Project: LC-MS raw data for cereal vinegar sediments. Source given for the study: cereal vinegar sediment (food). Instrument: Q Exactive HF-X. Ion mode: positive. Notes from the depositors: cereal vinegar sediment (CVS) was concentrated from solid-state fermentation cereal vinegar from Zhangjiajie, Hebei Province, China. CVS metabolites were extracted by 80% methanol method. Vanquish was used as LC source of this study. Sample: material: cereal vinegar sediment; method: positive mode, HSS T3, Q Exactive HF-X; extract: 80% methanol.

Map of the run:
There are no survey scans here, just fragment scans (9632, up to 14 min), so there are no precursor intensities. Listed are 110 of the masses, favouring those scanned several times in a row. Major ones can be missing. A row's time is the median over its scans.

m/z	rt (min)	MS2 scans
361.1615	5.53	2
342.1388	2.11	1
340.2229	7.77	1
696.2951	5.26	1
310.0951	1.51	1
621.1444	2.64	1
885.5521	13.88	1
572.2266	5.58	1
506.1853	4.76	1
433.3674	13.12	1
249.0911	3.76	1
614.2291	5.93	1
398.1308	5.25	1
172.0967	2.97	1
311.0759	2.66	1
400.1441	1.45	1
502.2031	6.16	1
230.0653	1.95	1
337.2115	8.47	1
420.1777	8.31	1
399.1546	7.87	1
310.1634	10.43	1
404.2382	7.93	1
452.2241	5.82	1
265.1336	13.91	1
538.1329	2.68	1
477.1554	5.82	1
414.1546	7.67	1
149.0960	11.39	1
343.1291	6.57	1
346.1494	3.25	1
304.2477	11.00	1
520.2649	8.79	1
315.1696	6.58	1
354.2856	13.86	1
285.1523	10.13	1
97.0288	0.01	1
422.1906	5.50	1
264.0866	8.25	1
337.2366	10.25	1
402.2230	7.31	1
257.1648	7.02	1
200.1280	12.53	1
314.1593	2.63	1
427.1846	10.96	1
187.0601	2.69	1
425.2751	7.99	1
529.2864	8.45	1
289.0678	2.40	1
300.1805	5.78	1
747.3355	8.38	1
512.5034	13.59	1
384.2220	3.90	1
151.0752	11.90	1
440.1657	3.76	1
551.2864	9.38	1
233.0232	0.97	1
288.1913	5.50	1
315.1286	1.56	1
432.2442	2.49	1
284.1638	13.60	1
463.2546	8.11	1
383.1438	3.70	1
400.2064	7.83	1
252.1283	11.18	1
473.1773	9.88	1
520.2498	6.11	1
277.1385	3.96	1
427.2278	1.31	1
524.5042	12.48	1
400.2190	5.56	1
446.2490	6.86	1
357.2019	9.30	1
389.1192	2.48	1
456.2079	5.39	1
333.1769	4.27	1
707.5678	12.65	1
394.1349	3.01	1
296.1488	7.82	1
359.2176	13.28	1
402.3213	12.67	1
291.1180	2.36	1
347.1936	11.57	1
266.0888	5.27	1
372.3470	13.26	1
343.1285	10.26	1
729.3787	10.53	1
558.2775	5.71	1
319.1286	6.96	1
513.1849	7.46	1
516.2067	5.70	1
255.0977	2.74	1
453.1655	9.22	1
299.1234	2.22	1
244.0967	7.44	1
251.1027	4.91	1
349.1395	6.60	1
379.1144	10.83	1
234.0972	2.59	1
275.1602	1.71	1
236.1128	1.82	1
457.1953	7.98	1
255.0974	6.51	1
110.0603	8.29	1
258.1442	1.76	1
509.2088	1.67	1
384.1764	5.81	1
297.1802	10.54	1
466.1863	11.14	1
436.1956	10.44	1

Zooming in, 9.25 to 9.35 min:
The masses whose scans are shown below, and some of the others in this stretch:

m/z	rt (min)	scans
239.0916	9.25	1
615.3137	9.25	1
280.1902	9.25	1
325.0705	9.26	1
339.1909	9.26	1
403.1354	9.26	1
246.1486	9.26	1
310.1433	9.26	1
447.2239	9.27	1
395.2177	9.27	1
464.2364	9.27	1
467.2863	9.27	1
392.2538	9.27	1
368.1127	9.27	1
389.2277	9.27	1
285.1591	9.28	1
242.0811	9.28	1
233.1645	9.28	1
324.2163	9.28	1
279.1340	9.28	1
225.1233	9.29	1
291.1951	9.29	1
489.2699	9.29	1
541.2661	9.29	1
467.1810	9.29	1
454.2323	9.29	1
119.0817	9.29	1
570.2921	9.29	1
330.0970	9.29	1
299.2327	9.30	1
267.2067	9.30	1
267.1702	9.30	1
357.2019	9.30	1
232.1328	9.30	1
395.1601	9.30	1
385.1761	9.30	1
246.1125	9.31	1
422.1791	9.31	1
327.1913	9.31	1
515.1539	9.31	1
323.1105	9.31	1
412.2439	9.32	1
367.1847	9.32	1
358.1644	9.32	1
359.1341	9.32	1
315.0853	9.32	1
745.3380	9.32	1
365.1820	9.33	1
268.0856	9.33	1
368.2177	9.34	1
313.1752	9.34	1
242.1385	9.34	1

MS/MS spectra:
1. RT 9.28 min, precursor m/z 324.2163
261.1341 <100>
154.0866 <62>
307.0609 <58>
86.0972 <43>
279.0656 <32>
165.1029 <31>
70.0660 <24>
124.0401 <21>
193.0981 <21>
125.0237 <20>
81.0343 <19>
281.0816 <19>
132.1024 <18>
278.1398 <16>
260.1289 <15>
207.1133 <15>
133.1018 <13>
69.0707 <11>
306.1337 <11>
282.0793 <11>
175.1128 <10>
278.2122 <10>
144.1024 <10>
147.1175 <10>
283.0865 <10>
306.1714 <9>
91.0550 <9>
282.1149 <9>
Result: Composition C18H30NO4+; not identified further.

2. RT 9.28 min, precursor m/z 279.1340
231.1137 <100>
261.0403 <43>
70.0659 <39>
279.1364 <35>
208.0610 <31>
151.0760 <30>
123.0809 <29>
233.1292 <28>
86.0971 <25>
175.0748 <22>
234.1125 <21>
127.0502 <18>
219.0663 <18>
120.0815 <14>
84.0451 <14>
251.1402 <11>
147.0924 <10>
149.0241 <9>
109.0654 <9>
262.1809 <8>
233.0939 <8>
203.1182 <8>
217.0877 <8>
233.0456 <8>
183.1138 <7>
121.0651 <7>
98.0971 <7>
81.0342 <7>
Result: C14H19N2O4+; most likely C14H18N2O4 as [M+H]+. No structure assigned.
Annotated peaks:
m/z 279.1364 C14H19N2O4+ (precursor)
m/z 251.1402 C13H19N2O3+ (CO lost)
m/z 233.1292 C13H17N2O2+ (CH2O2 lost)
m/z 233.0939 C12H13N2O3+ (C2H6O lost)
m/z 231.1137 C13H15N2O2+ (CH4O2 lost)
m/z 219.0663 C12H11O4+ (C2H8N2 lost)
m/z 217.0877 C13H13O3+ (CH6N2O lost)
m/z 208.0610 C10H10NO4+ (C4H9N lost)
m/z 203.1182 C12H15N2O+ (C2H4O3 lost)
m/z 183.1138 C9H15N2O2+ (C5H4O2 lost)
m/z 151.0760 C9H11O2+
m/z 149.0241 C8H5O3+
m/z 147.0924 C9H11N2+
m/z 127.0502 C5H7N2O2+
m/z 123.0809 C8H11O+
m/z 121.0651 C8H9O+
m/z 120.0815 C8H10N+
m/z 109.0654 C7H9O+
m/z 98.0971 C6H12N+
m/z 86.0971 C5H12N+
m/z 84.0451 C4H6NO+
m/z 81.0342 C5H5O+
m/z 70.0659 C4H8N+

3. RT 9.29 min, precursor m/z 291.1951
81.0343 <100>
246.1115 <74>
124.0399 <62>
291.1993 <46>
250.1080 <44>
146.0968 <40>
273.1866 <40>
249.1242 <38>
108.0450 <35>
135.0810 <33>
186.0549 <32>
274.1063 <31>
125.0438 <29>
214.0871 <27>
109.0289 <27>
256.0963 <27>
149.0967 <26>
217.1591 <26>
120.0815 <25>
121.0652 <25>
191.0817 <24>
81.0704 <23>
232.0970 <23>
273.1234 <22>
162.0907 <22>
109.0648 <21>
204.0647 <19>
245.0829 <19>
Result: Precursor loses H2O to 273.1866. Fragments with one fitting formula: 149.0967 C10H13O+, 135.0810 C9H11O+, 121.0652 C8H9O+, 109.0648 C7H9O+, 109.0289 C6H5O2+, 81.0704 C6H9+, 81.0343 C5H5O+.

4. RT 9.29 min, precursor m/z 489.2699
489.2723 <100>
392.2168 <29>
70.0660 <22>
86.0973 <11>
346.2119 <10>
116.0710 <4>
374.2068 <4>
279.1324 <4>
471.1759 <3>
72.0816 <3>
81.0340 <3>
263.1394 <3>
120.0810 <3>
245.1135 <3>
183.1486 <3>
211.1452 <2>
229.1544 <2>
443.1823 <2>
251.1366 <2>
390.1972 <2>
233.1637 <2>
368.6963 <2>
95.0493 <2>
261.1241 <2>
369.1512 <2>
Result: Ion formula probably C25H37N4O6+. The call may need more than this one scan.
Candidates for C25H36N4O6 [M+H]+, with the chance of each:
20% CC(C)CC(N)C(=O)N1CCCC1C(=O)NC(Cc1ccc(O)cc1)C(=O)N1CCCC1C(=O)O
3% CCC(C)C(N)C(=O)N1CCCC1C(=O)NC(Cc1ccc(O)cc1)C(=O)N1CCCC1C(=O)O (in silico)
77% something else
Annotated peaks:
m/z 489.2723 C25H37N4O6+ (precursor)
m/z 263.1394 C14H19N2O3+
m/z 261.1241 C14H17N2O3+
m/z 251.1366 C8H19N4O5+
m/z 245.1135 C10H17N2O5+
m/z 211.1452 C11H19N2O2+
m/z 120.0810 C8H10N+
m/z 116.0710 C5H10NO2+
m/z 95.0493 C6H7O+
m/z 86.0973 C5H12N+
m/z 81.0340 C5H5O+
m/z 72.0816 C4H10N+
m/z 70.0660 C4H8N+

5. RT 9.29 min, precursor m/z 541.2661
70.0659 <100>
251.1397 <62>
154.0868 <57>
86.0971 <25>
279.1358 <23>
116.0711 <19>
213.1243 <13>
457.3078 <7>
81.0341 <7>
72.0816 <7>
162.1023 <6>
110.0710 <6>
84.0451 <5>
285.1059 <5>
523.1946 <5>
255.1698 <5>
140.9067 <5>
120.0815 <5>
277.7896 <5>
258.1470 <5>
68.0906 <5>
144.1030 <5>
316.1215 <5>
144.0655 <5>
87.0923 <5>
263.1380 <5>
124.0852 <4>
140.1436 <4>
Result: Fragments with one fitting formula: 154.0868 C8H12NO2+, 116.0711 C5H10NO2+, 86.0971 C5H12N+, 84.0451 C4H6NO+, 81.0341 C5H5O+, 72.0816 C4H10N+, 70.0659 C4H8N+. Commonly read as 86.0971 (leucine or isoleucine immonium), 70.0659 (proline immonium), though other structures fit.

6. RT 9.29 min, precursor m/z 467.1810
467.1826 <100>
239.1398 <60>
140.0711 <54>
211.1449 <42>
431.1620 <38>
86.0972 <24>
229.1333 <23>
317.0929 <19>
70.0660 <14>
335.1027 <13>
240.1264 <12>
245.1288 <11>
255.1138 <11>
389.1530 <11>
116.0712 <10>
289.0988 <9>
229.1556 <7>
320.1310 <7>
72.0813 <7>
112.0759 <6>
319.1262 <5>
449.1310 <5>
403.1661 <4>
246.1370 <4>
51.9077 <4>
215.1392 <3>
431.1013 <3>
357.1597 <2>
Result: Precursor loses 2 H2O to 431.1620. Fragments with one fitting formula: 140.0711 C7H10NO2+, 116.0712 C5H10NO2+, 112.0759 C6H10NO+, 86.0972 C5H12N+, 72.0813 C4H10N+. Commonly read as 86.0972 (leucine or isoleucine immonium), though other structures fit.

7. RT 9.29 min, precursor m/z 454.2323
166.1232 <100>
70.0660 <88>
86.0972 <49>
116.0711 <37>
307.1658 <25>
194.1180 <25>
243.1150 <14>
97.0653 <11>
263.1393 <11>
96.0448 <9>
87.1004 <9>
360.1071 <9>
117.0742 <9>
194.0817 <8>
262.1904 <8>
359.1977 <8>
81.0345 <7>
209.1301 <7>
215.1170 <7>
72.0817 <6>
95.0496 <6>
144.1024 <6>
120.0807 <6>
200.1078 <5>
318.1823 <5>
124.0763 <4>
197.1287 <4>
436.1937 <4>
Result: Fragments with one fitting formula: 166.1232 C10H16NO+, 144.1024 C7H14NO2+, 116.0711 C5H10NO2+, 97.0653 C6H9O+, 96.0448 C5H6NO+, 95.0496 C6H7O+, 86.0972 C5H12N+, 70.0660 C4H8N+. Commonly read as 86.0972 (leucine or isoleucine immonium), 70.0660 (proline immonium), though other structures fit.

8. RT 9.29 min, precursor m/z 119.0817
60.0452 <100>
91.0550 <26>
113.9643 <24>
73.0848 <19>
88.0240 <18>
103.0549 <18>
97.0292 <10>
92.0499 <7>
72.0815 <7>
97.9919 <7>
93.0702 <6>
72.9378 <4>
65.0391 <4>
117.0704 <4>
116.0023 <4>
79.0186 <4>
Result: Ion formula probably C4H11N2O2+. The call may need more than this one scan.

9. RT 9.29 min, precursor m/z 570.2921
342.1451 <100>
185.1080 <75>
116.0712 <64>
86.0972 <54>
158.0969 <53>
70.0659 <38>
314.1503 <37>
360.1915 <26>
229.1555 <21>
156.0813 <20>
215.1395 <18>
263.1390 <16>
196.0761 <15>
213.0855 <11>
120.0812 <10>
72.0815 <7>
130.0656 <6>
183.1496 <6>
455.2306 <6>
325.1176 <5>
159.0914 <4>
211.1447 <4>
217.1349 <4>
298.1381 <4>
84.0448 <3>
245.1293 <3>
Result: Fragments with one fitting formula: 158.0969 C11H12N+, 156.0813 C11H10N+, 130.0656 C9H8N+, 120.0812 C8H10N+, 116.0712 C5H10NO2+, 86.0972 C5H12N+, 72.0815 C4H10N+, 70.0659 C4H8N+. Commonly read as 86.0972 (leucine or isoleucine immonium), 70.0659 (proline immonium), though other structures fit.

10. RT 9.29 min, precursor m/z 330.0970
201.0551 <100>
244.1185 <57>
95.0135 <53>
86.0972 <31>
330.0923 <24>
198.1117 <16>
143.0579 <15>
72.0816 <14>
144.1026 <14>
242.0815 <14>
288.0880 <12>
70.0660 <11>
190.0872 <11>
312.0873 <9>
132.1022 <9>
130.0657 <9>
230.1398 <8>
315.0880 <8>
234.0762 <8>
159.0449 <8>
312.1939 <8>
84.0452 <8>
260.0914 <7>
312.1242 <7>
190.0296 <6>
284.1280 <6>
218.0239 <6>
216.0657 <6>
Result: Composition C17H16NO6+; not identified further.
Annotated peaks:
m/z 312.0873 C17H14NO5+ (H2O lost)
m/z 288.0880 C15H14NO5+ (C2H2O lost)
m/z 242.0815 C14H12NO3+ (C3H4O3 lost)
m/z 234.0762 C12H12NO4+ (C5H4O2 lost)
m/z 216.0657 C12H10NO3+
m/z 201.0551 C12H9O3+
m/z 190.0872 C11H12NO2+
m/z 159.0449 C10H7O2+
m/z 130.0657 C9H8N+
m/z 95.0135 C5H3O2+
m/z 84.0452 C4H6NO+
m/z 70.0660 C4H8N+

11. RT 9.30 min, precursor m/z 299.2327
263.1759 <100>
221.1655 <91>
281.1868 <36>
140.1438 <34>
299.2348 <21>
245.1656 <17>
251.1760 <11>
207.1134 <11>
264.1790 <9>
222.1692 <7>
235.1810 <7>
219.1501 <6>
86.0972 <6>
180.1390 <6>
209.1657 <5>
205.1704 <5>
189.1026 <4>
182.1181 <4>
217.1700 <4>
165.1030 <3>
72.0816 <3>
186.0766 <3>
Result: Fragments with one fitting formula: 140.1438 C9H18N+, 86.0972 C5H12N+.

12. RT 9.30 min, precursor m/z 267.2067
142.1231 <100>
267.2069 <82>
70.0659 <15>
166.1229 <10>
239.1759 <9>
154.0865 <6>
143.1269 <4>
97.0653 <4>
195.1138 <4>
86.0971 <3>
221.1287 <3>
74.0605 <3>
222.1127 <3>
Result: Composition C15H27N2O2+; not identified further.
Annotated peaks:
m/z 267.2069 C15H27N2O2+ (precursor)
m/z 239.1759 C13H23N2O2+ (C2H4 lost)
m/z 166.1229 C10H16NO+
m/z 154.0865 C8H12NO2+
m/z 142.1231 C8H16NO+
m/z 70.0659 C4H8N+

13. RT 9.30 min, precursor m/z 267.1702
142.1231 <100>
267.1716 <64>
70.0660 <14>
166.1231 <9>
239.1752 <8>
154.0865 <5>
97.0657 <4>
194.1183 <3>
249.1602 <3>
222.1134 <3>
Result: Composition C14H23N2O3+; not identified further. Class: Carboxylic acids and derivatives.
Annotated peaks:
m/z 267.1716 C14H23N2O3+ (precursor)
m/z 166.1231 C10H16NO+
m/z 154.0865 C8H12NO2+
m/z 142.1231 C8H16NO+
m/z 97.0657 C6H9O+
m/z 70.0660 C4H8N+

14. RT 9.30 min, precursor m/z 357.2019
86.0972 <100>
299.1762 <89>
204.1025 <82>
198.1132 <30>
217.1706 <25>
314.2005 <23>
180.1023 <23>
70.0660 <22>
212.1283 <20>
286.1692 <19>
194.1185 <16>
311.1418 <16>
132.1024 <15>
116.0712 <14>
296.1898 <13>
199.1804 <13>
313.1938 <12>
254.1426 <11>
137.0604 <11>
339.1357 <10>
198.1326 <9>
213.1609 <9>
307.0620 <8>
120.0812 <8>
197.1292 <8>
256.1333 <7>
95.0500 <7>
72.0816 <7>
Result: Composition C17H29N2O6+; not identified further. This ion alone may not settle the call.
Annotated peaks:
m/z 286.1692 C17H22N2O2+•
m/z 254.1426 C16H18N2O+•
m/z 217.1706 C14H21N2+
m/z 213.1609 C11H21N2O2+
m/z 212.1283 C11H18NO3+
m/z 199.1804 C11H23N2O+
m/z 198.1132 C10H16NO3+
m/z 197.1292 C10H17N2O2+
m/z 194.1185 C11H16NO2+
m/z 180.1023 C10H14NO2+
m/z 137.0604 C8H9O2+
m/z 132.1024 C6H14NO2+
m/z 120.0812 C8H10N+
m/z 116.0712 C5H10NO2+
m/z 95.0500 C6H7O+
m/z 86.0972 C5H12N+
m/z 72.0816 C4H10N+
m/z 70.0660 C4H8N+

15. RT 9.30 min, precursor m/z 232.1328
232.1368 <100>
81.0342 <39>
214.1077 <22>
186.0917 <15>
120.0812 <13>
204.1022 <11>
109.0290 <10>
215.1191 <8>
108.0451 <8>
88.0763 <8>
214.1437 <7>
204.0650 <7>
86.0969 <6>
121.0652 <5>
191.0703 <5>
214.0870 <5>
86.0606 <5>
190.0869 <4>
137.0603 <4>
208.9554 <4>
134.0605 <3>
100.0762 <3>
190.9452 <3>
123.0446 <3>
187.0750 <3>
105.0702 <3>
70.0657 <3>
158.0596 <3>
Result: Precursor loses C2H4 to 204.1022, C3H6 to 190.0869, C2H6O to 186.0917. Fragments with one fitting formula: 137.0603 C8H9O2+, 123.0446 C7H7O2+, 121.0652 C8H9O+, 120.0812 C8H10N+, 109.0290 C6H5O2+, 108.0451 C6H6NO+, 105.0702 C8H9+, 100.0762 C5H10NO+, 88.0763 C4H10NO+, 86.0969 C5H12N+, 86.0606 C4H8NO+, 81.0342 C5H5O+, 70.0657 C4H8N+. Commonly read as 120.0812 (phenylalanine immonium), though other structures fit.

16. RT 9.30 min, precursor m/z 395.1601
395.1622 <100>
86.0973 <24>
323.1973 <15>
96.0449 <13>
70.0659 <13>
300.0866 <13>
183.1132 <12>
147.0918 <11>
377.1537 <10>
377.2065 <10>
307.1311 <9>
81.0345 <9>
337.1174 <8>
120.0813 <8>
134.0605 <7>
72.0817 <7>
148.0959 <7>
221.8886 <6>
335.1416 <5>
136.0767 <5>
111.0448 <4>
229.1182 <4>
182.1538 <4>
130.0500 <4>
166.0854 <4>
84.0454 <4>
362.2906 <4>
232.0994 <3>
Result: Ion formula probably C22H23N2O5+.
Annotated peaks:
m/z 395.1622 C22H23N2O5+ (precursor)
m/z 335.1416 C20H19N2O3+ (C2H4O2 lost)
m/z 307.1311 C15H19N2O5+ (C7H4 lost)
m/z 183.1132 C9H15N2O2+
m/z 147.0918 C9H11N2+
m/z 136.0767 C8H10NO+
m/z 134.0605 C8H8NO+
m/z 130.0500 C5H8NO3+
m/z 120.0813 C8H10N+
m/z 111.0448 C6H7O2+
m/z 96.0449 C5H6NO+
m/z 86.0973 C5H12N+
m/z 84.0454 C4H6NO+
m/z 81.0345 C5H5O+
m/z 72.0817 C4H10N+
m/z 70.0659 C4H8N+

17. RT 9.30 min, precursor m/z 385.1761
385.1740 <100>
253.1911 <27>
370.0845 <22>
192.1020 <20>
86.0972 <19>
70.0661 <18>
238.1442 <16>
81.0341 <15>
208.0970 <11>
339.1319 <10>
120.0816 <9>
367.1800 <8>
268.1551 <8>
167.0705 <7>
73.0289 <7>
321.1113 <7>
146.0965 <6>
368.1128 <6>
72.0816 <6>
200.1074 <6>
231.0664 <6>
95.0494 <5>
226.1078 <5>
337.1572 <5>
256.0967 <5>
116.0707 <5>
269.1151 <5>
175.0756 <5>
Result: Fragments with one fitting formula: 120.0816 C8H10N+, 116.0707 C5H10NO2+, 95.0494 C6H7O+, 86.0972 C5H12N+, 81.0341 C5H5O+, 73.0289 C3H5O2+, 72.0816 C4H10N+. Commonly read as 120.0816 (phenylalanine immonium), 86.0972 (leucine or isoleucine immonium), though other structures fit.

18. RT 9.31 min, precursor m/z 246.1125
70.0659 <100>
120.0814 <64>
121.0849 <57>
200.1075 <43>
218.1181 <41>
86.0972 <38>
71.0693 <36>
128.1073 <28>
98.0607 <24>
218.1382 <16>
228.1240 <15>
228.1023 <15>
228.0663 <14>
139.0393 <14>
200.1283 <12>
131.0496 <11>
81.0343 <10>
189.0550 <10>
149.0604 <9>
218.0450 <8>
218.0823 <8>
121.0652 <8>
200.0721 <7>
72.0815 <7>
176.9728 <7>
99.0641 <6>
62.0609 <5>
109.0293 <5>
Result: Precursor loses H2O to 228.1023, CO to 218.1181, CH2O2 to 200.1075. Fragments with one fitting formula: 139.0393 C7H7O3+, 121.0652 C8H9O+, 120.0814 C8H10N+, 109.0293 C6H5O2+, 98.0607 C5H8NO+, 86.0972 C5H12N+, 81.0343 C5H5O+, 72.0815 C4H10N+, 70.0659 C4H8N+, 62.0609 C2H8NO+. Commonly read as 120.0814 (phenylalanine immonium), 86.0972 (leucine or isoleucine immonium), 70.0659 (proline immonium), though other structures fit.

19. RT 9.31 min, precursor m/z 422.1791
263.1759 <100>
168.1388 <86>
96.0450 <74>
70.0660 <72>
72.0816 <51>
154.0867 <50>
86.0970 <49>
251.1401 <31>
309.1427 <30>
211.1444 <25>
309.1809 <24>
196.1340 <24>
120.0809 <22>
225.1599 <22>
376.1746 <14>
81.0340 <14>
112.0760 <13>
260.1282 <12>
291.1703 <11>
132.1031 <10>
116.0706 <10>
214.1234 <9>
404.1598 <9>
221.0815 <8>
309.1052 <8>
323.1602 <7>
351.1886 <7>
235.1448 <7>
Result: Precursor loses CH2O2 to 376.1746, C6H10O5 to 260.1282. Fragments with one fitting formula: 168.1388 C10H18NO+, 154.0867 C8H12NO2+, 120.0809 C8H10N+, 112.0760 C6H10NO+, 96.0450 C5H6NO+, 86.0970 C5H12N+, 81.0340 C5H5O+, 72.0816 C4H10N+, 70.0660 C4H8N+. Commonly read as 120.0809 (phenylalanine immonium), 86.0970 (leucine or isoleucine immonium), 70.0660 (proline immonium), though other structures fit.

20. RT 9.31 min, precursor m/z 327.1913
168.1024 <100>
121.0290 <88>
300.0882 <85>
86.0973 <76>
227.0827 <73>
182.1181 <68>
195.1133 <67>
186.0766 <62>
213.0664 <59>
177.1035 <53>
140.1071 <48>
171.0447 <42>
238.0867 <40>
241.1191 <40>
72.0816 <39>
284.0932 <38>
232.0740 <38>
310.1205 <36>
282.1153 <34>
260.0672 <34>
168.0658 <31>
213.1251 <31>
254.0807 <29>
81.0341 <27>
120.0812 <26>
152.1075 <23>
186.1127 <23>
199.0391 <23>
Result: Ion formula probably C16H27N2O5+.
Annotated peaks:
m/z 241.1191 C11H17N2O4+ (C5H10O lost)
m/z 213.1251 C10H17N2O3+
m/z 195.1133 C10H15N2O2+
m/z 186.1127 C9H16NO3+
m/z 186.0766 C8H12NO4+
m/z 182.1181 C10H16NO2+
m/z 177.1035 C10H13N2O+
m/z 171.0447 C11H7O2+
m/z 168.1024 C9H14NO2+
m/z 168.0658 C8H10NO3+
m/z 152.1075 C9H14NO+
m/z 140.1071 C8H14NO+
m/z 121.0290 C7H5O2+
m/z 120.0812 C8H10N+
m/z 86.0973 C5H12N+
m/z 81.0341 C5H5O+
m/z 72.0816 C4H10N+

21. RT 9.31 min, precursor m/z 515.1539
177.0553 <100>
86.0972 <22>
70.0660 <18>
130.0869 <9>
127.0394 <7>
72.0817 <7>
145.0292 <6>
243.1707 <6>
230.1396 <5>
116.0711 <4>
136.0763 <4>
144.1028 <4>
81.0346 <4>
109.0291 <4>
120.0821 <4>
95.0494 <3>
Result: Fragments with one fitting formula: 130.0869 C6H12NO2+, 127.0394 C6H7O3+, 86.0972 C5H12N+, 70.0660 C4H8N+. Commonly read as 86.0972 (leucine or isoleucine immonium), 70.0660 (proline immonium), though other structures fit.

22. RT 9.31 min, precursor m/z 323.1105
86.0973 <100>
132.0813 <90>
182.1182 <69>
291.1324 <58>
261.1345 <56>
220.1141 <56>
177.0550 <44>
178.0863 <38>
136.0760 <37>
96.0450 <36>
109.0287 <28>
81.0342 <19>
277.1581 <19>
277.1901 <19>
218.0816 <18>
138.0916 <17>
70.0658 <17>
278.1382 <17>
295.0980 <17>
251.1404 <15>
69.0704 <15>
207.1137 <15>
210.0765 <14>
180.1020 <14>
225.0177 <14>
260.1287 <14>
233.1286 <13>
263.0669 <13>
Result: Fragments with one fitting formula: 138.0916 C8H12NO+, 136.0760 C8H10NO+, 132.0813 C9H10N+, 109.0287 C6H5O2+, 96.0450 C5H6NO+, 86.0973 C5H12N+, 81.0342 C5H5O+, 70.0658 C4H8N+, 69.0704 C5H9+. Commonly read as 136.0760 (tyrosine immonium), 86.0973 (leucine or isoleucine immonium), 70.0658 (proline immonium), though other structures fit.

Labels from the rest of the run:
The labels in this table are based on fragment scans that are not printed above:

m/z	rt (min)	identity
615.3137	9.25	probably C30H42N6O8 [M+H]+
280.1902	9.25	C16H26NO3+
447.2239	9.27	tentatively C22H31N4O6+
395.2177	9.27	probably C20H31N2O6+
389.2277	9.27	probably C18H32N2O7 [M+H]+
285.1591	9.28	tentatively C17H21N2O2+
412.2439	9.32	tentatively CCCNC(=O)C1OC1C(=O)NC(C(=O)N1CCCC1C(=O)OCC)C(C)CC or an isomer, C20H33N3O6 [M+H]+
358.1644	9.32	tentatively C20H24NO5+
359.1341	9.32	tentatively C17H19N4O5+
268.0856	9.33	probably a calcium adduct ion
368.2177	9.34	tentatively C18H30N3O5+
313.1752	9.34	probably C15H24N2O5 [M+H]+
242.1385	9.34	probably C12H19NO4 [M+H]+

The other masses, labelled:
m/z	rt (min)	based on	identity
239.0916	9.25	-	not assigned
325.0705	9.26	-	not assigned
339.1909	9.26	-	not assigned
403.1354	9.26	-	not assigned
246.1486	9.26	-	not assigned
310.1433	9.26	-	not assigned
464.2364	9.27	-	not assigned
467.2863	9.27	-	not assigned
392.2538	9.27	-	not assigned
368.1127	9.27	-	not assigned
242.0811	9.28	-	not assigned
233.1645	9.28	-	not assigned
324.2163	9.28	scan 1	probably C18H30NO4+
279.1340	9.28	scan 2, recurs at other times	probably C14H18N2O4 [M+H]+ (perhaps background, or a peak's tail)
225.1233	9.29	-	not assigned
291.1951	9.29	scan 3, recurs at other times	not assigned (perhaps background, or a peak's tail)
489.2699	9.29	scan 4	tentatively C25H37N4O6+
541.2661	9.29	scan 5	not assigned
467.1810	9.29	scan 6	not assigned
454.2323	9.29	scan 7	not assigned
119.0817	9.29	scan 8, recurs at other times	tentatively C4H11N2O2+ (perhaps background, or a peak's tail)
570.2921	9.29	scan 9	not assigned
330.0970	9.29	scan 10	C17H16NO6+
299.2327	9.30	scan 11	not assigned
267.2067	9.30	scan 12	C15H27N2O2+
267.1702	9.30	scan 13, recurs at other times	C14H23N2O3+ (perhaps background, or a peak's tail)
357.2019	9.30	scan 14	probably C17H29N2O6+
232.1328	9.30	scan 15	not assigned
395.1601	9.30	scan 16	tentatively C22H23N2O5+
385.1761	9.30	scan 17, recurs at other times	not assigned (perhaps background, or a peak's tail)
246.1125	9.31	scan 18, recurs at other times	not assigned (perhaps background, or a peak's tail)
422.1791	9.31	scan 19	not assigned
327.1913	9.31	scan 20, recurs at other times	tentatively C16H27N2O5+ (perhaps background, or a peak's tail)
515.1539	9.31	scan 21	not assigned
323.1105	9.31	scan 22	not assigned
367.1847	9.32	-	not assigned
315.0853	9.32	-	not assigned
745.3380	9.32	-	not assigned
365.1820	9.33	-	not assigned